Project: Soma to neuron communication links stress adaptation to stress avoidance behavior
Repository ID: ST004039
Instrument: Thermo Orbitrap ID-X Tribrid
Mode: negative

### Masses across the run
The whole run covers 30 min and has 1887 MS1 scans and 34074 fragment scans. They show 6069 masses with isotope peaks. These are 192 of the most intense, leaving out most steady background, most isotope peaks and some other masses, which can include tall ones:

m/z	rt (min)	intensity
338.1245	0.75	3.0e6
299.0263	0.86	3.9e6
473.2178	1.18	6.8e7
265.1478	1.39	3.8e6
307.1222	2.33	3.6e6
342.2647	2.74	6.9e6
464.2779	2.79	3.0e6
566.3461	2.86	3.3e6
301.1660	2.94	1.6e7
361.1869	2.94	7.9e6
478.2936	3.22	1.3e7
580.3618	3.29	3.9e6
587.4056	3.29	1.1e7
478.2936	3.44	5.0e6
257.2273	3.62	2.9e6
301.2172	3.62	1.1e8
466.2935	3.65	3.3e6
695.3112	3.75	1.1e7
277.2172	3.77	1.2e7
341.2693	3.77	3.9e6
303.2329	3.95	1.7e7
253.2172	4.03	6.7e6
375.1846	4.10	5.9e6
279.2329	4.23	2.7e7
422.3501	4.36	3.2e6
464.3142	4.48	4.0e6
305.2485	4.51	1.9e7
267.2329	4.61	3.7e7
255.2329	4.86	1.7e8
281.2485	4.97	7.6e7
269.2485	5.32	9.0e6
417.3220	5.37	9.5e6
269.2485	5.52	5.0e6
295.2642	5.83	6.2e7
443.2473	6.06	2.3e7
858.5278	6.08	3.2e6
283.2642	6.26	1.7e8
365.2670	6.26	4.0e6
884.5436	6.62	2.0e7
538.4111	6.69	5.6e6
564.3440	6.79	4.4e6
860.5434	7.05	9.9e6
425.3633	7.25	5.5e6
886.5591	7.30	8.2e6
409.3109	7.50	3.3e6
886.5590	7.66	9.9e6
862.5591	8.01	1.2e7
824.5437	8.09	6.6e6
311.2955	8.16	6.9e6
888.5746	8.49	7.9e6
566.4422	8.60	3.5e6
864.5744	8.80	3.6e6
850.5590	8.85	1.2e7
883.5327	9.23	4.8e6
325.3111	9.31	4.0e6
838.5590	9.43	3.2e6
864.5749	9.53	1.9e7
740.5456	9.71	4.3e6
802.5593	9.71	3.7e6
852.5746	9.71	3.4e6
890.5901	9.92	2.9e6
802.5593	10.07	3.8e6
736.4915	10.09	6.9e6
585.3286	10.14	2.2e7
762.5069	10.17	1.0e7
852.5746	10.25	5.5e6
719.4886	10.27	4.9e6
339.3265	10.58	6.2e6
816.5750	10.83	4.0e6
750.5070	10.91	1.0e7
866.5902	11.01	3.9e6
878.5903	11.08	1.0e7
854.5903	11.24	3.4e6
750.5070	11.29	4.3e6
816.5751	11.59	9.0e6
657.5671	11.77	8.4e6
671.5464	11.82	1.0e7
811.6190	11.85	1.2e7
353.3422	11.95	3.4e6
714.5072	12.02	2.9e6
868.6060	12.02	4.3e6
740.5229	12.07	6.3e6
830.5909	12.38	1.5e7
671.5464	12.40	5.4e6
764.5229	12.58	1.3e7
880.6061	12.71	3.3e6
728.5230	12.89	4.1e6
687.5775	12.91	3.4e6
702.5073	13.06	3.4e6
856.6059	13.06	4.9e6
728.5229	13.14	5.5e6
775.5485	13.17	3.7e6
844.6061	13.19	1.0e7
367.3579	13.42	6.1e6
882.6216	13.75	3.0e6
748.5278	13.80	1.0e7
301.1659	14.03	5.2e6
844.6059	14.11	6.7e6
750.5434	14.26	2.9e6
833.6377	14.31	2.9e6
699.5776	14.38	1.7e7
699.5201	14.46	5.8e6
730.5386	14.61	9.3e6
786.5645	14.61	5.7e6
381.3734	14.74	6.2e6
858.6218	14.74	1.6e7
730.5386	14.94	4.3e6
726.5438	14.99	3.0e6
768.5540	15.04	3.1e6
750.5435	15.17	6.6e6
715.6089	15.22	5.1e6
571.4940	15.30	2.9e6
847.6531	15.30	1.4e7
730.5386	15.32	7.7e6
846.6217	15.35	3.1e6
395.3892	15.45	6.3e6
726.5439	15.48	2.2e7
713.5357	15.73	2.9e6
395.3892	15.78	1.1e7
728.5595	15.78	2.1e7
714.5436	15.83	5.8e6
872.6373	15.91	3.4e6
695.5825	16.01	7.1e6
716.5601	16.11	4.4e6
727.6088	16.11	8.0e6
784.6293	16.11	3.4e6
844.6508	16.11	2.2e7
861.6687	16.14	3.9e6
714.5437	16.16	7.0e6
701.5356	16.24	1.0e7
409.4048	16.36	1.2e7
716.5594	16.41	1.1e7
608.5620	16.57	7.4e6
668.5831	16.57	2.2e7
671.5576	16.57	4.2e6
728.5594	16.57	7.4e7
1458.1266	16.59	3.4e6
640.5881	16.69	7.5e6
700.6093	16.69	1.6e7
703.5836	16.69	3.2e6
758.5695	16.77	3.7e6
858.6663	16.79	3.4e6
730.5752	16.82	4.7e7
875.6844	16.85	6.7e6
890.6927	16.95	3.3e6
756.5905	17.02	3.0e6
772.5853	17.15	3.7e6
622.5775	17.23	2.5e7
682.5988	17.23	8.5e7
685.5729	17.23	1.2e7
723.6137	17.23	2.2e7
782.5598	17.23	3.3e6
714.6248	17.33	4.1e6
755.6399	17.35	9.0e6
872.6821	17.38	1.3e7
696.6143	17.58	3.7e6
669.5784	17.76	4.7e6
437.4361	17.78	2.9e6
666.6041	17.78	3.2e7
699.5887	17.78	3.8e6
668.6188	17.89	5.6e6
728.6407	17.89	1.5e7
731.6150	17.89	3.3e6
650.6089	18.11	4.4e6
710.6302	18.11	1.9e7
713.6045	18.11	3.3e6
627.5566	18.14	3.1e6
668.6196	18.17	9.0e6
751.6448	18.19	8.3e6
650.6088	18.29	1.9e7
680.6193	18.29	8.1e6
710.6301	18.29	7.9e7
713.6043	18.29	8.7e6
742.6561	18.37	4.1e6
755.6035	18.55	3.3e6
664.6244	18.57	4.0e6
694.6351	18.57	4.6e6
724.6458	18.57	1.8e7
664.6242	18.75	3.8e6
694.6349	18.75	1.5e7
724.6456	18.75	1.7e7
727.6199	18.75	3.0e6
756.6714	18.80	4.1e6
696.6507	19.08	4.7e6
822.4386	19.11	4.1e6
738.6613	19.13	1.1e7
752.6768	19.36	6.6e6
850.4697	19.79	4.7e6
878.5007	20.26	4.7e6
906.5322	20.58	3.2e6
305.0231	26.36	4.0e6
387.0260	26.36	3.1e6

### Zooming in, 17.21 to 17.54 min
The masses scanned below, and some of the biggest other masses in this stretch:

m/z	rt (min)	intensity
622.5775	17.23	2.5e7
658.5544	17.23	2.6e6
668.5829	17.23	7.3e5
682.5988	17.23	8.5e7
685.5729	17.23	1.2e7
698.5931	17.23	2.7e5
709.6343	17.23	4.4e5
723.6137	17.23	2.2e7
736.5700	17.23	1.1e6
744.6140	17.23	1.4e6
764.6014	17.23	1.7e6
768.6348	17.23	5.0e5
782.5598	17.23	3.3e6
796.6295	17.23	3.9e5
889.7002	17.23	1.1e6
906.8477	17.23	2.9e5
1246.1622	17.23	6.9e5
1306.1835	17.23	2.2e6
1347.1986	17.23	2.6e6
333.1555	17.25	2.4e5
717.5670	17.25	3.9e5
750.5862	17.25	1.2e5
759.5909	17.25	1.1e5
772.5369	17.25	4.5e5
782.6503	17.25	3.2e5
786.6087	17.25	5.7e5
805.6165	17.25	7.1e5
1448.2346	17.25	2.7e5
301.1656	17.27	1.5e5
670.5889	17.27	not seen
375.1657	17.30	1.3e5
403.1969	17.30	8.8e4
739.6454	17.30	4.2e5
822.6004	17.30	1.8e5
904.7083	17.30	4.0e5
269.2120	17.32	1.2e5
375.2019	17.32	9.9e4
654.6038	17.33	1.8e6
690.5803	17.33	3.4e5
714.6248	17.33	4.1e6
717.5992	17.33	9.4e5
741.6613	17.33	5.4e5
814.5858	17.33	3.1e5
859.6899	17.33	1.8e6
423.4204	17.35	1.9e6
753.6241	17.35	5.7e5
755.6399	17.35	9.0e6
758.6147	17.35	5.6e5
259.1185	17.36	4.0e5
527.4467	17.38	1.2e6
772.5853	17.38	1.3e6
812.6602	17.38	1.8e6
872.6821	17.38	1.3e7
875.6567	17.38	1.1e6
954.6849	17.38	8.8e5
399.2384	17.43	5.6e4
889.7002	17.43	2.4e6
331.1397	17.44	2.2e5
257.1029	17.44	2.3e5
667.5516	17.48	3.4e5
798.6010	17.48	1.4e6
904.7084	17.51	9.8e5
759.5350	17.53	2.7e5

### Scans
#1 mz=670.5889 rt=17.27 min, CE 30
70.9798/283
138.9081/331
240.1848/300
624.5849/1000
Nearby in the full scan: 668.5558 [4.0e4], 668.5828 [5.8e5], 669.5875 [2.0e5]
Precursor loses CH2O2 to 624.5849. Tentative composition C40H78NO6-. What was isolated is the M+2 isotope of that ion.

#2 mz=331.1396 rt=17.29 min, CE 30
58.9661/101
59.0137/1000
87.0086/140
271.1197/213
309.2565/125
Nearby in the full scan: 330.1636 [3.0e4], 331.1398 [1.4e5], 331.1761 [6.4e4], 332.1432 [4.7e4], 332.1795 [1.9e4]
Ion formula C15H23O8-; adduct and structure open. Confidence 0.99.

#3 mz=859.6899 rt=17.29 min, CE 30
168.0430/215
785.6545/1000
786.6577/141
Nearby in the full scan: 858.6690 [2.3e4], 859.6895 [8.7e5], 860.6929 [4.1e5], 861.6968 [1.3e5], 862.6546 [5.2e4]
[M+CH3COO]- of SM 41:1;O2, C46H93N2O6P. Confidence 0.97.

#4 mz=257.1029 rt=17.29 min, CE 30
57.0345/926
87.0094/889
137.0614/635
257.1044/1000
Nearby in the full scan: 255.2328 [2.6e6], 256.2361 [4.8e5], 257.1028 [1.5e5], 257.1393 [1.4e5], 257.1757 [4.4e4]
Assigned ions: 87.0094 C3H3O3-, 57.0345 C3H5O-. Ion formula C12H17O6-; adduct and structure open. Confidence 0.98.

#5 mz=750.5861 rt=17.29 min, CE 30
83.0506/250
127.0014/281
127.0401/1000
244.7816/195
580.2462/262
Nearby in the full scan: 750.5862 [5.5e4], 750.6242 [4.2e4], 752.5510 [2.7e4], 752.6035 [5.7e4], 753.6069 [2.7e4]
Ion formula C42H81NNaO8-; adduct and structure open. Another ion of the same compound would help confirm this. Confidence 0.91.

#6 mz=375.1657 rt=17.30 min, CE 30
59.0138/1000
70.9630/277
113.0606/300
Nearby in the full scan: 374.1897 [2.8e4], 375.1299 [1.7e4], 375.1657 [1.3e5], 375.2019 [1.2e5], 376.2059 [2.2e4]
Fragments: 113.0606 C6H9O2-, 59.0138 C2H3O2-. Ion formula C17H27O9-; adduct and structure open. Confidence 0.91.

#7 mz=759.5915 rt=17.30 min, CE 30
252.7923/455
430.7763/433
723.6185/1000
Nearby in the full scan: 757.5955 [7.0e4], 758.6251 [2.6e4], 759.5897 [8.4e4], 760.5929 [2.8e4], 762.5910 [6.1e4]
Ion formula C44H84ClO7-; adduct and structure open. Another ion of the same compound would help confirm this.

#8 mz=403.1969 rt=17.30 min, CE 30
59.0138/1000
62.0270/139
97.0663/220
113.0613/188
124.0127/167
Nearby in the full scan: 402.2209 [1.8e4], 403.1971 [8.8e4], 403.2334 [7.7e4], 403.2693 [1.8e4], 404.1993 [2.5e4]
Fragments: 113.0613 C6H9O2-, 97.0663 C6H9O-, 59.0138 C2H3O2-. Ion formula C19H31O9-; adduct and structure open. Confidence 0.99.

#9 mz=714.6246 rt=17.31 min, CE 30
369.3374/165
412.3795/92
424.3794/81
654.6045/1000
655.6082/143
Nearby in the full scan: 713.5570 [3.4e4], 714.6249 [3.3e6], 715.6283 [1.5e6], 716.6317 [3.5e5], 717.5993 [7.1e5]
Fragment formulas: 654.6045 C40H80NO5-, 412.3795 C25H50NO3-, 369.3374 C23H45O3-. Likely formula C40H81NO5 ([M+CH3COO]-, ion C42H84NO7-). Confidence 0.99. Class: Sphingolipids.

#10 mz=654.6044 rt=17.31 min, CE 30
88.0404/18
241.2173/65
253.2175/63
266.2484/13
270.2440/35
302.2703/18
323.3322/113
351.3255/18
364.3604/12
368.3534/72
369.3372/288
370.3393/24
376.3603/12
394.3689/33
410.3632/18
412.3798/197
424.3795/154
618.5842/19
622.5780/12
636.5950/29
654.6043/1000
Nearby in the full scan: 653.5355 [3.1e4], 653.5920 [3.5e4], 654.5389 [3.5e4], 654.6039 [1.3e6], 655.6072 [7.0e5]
Appears at about the same time as scan 9, and together they fit one molecule, C40H81NO5, as [M+CH3COO]- there and [M-H]- here. That would make the ion C40H80NO5-.

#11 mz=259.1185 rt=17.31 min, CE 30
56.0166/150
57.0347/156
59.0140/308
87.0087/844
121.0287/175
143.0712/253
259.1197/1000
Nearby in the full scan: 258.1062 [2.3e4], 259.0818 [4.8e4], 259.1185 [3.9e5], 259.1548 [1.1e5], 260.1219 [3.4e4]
Assigned ions: 143.0712 C7H11O3-, 121.0287 C7H5O2-, 87.0087 C3H3O3-, 59.0140 C2H3O2-, 57.0347 C3H5O-. Ion formula C12H19O6-; adduct and structure open. Confidence 0.99.

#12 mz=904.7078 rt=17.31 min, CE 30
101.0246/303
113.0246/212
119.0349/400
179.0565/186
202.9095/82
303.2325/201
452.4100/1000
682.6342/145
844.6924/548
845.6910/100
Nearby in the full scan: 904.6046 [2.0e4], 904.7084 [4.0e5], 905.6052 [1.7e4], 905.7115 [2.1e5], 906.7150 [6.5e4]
Fragments: 452.4100 C28H54NO3-, 119.0349 C4H7O4-, 101.0246 C4H5O3-. Likely formula C48H95NO10 ([M+CH3COO]-, ion C50H98NO12-). Confidence 0.96.

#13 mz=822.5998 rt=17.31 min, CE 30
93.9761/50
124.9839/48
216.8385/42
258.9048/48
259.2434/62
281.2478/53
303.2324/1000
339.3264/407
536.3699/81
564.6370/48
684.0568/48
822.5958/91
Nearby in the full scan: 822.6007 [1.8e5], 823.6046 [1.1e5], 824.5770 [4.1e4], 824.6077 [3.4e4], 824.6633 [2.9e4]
Assigned ions: 339.3264 C22H43O2-, 303.2324 C20H31O2-, 281.2478 C18H33O2-, 259.2434 C19H31-. Likely formula C47H86NO8P ([M-H]-, ion C47H85NO8P-). Confidence 0.97.

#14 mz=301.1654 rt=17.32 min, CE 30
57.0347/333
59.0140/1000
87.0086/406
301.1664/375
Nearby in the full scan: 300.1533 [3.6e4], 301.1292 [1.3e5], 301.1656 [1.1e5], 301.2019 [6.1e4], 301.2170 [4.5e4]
Ion formula C15H25O6-; adduct and structure open. Confidence 0.99.

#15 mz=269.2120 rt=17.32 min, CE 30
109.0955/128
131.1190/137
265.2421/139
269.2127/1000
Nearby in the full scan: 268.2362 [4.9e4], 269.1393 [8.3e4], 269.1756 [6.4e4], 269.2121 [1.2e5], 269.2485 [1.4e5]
Ion formula C16H29O3-; adduct and structure open. A better scan would help confirm this. The spectrum may be mixed.

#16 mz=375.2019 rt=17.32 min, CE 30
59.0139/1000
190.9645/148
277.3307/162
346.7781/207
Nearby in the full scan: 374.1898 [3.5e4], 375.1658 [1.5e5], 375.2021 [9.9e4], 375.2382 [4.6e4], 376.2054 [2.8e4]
Ion formula C18H31O8-; adduct and structure open. Confidence 0.91.

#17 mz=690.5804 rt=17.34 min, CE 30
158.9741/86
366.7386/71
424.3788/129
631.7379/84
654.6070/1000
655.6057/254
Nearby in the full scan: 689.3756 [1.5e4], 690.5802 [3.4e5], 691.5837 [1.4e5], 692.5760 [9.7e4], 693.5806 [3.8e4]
Elutes with scan 9, and the two masses fit one molecule, C40H81NO5, as [M+CH3COO]- there and [M+Cl]- here. So this ion is probably C40H81ClNO5-.

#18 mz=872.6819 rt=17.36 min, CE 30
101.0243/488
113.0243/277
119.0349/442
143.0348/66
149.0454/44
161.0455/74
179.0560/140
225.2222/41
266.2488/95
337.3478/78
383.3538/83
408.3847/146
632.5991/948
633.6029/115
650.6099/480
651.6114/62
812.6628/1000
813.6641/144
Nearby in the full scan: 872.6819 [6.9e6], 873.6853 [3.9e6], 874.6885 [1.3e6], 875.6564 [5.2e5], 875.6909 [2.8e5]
Fragment formulas: 812.6628 C47H90NO9-, 632.5991 C41H78NO3-. Likely formula C47H91NO9 ([M+CH3COO]-, ion C49H94NO11-). Confidence 0.99. Class: Sphingolipids.

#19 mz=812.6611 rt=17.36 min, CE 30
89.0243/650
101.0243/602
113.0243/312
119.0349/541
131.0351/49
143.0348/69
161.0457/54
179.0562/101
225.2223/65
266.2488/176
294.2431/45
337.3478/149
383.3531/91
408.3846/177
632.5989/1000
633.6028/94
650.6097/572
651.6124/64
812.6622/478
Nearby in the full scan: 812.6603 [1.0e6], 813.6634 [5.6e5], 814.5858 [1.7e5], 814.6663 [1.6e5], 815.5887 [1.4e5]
Appears at about the same time as scan 18, and the two masses fit one molecule, C47H91NO9, as [M+CH3COO]- there and [M-H]- here. [M-H]- of HexCer 41:1;O3, C47H91NO9. Confidence 0.98.

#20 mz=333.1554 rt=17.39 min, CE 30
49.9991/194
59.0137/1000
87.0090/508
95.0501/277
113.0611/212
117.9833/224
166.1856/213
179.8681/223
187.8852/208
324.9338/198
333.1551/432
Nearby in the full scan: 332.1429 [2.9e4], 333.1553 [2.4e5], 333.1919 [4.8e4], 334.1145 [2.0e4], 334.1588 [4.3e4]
Tentative composition C15H25O8-. A better scan would help confirm this. Confidence 0.89.

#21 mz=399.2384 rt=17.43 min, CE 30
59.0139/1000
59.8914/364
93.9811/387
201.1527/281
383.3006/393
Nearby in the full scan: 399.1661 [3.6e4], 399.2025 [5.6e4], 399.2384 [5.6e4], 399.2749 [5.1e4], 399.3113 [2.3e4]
Ion formula C21H35O7-; adduct and structure open. Some main peaks are unassigned, so the spectrum may be mixed. The spectrum may be mixed.

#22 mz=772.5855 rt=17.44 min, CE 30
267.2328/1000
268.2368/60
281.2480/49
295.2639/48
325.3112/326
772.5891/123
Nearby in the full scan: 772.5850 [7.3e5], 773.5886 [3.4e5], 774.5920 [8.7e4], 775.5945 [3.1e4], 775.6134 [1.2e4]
Assigned ions: 325.3112 C21H41O2-, 295.2639 C19H35O2-, 281.2480 C18H33O2-, 267.2328 C17H31O2-. [M-H]- of PE 17:1_21:0, C43H84NO8P (rule-based lipid annotation). Chain lengths come from the fragments; sn-positions and double-bond positions are open.

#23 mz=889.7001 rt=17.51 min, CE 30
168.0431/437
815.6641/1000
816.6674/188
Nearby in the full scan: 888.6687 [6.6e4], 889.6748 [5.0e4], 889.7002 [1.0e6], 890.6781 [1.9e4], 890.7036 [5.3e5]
Assigned product ions: 815.6641 C46H92N2O7P-, 168.0431 C4H11NO4P-. [M+CH3COO]- of SM 42:1;O3, C47H95N2O7P. Confidence 0.96.

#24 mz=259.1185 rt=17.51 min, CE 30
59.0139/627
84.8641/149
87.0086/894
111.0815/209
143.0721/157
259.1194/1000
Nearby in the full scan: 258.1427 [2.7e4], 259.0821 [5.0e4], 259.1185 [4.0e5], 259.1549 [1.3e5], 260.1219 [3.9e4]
Peaks explained: 87.0086 C3H3O3-, 59.0139 C2H3O2-. Ion formula C12H19O6-; adduct and structure open. Confidence 0.96.
Ranked candidates for C12H20O6 [M-H]-: C=C(CC)CCC1OC(C(=O)O)C(O)C(O)C1O (0.09) | 8-[(2S,4S)-2,4-dihydroxy-3-oxooxolan-2-yl]octanoic acid, O=C(O)CCCCCCCC1(O)OCC(O)C1=O (0.09) | other (0.82)

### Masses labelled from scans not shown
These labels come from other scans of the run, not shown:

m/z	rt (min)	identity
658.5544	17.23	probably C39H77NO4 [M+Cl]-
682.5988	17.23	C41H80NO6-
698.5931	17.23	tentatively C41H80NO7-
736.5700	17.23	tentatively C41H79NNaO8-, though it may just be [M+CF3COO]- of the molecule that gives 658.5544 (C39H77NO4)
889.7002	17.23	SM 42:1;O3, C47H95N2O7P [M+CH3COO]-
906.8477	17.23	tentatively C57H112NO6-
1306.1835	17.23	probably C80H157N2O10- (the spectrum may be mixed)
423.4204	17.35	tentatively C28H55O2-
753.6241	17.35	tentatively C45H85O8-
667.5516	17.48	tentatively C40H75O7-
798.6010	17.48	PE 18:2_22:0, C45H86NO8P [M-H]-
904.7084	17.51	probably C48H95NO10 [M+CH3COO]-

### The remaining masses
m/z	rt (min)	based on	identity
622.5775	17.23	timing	probably [M-H]- of the molecule that gives 658.5544 (C39H77NO4)
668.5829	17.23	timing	probably [M+HCOO]- of the molecule that gives 658.5544 (C39H77NO4)
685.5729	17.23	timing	probably [M+NO3]- of the molecule that gives 658.5544 (C39H77NO4)
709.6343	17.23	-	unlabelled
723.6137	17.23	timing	probably [M-H]- of the molecule that gives 759.5909 (C44H84O7)
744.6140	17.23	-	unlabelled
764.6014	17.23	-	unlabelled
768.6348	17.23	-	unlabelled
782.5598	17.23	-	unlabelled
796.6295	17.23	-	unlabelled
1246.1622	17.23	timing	probably [2M-H]- of the molecule that gives 658.5544 (C39H77NO4)
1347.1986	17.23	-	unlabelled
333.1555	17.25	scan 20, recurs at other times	tentatively C15H25O8- (perhaps background, or a peak's tail)
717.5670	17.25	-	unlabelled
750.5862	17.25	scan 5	probably C42H81NNaO8-
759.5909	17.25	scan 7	probably C44H84ClO7-, which with 723.6137, 786.6087 and 805.6165 fits [M+Cl]- of C44H84O7
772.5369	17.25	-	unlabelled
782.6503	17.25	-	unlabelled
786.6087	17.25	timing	probably [M+NO3]- of the molecule that gives 759.5909 (C44H84O7)
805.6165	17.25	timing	probably [M-H+CH3COONa]- of the molecule that gives 759.5909 (C44H84O7)
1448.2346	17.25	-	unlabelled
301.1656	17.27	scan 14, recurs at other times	C15H25O6- (perhaps background, or a peak's tail)
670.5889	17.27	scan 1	perhaps an isotope peak of C40H78NO6- (not in the survey scan, so doubtful)
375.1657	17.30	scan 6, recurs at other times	C17H27O9- (perhaps background, or a peak's tail)
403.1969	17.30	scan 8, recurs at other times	C19H31O9- (perhaps background, or a peak's tail)
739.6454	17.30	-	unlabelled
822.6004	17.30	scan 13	probably C47H86NO8P [M-H]-
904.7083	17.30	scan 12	probably C48H95NO10 [M+CH3COO]-
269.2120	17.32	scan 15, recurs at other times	probably C16H29O3- (the spectrum may be mixed) (perhaps background, or a peak's tail)
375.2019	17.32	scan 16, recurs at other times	C18H31O8- (perhaps background, or a peak's tail)
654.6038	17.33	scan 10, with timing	probably [M-H]- of the molecule that gives 714.6248 (C40H81NO5)
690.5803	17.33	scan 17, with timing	probably [M+Cl]- of the molecule that gives 714.6248 (C40H81NO5)
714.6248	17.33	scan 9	probably C40H81NO5 [M+CH3COO]-
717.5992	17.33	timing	probably [M+NO3]- of the molecule that gives 714.6248 (C40H81NO5)
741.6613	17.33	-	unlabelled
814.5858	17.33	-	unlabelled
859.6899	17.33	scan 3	SM 41:1;O2, C46H93N2O6P [M+CH3COO]-
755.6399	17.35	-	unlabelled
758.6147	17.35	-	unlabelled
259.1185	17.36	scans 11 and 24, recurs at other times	C12H19O6- (perhaps background, or a peak's tail)
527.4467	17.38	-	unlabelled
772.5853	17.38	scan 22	PE 17:1_21:0, C43H84NO8P [M-H]-
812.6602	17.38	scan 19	HexCer 41:1;O3, C47H91NO9 [M-H]-
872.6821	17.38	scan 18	probably C47H91NO9 [M+CH3COO]-
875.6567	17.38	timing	probably [M+NO3]- of the molecule that gives 812.6602 (HexCer 41:1;O3)
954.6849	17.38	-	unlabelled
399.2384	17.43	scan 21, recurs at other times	probably C21H35O7- (the spectrum may be mixed) (perhaps background, or a peak's tail)
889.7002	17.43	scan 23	SM 42:1;O3, C47H95N2O7P [M+CH3COO]-
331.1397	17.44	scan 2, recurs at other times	C15H23O8- (perhaps background, or a peak's tail)
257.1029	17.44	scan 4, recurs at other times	C12H17O6- (perhaps background, or a peak's tail)
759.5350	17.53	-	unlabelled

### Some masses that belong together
- At 17.23 min, 5 masses probably come from one molecule, C39H77NO4: 658.5544 [M+Cl]-, 622.5775 [M-H]-, 668.5829 [M+HCOO]-, 685.5729 [M+NO3]- and 1246.1622 [2M-H]-.
- At 17.25 min, 4 masses probably come from one molecule, C44H84O7: 759.5909 [M+Cl]-, 723.6137 [M-H]-, 786.6087 [M+NO3]- and 805.6165 [M-H+CH3COONa]-.
- At 17.33 min, 4 masses probably come from one molecule, C40H81NO5: 714.6248 [M+CH3COO]-, 654.6038 [M-H]-, 690.5803 [M+Cl]- and 717.5992 [M+NO3]-.
- At 17.38 min, 2 masses probably come from one molecule, HexCer 41:1;O3 (C47H91NO9): 812.6602 [M-H]- and 875.6567 [M+NO3]-.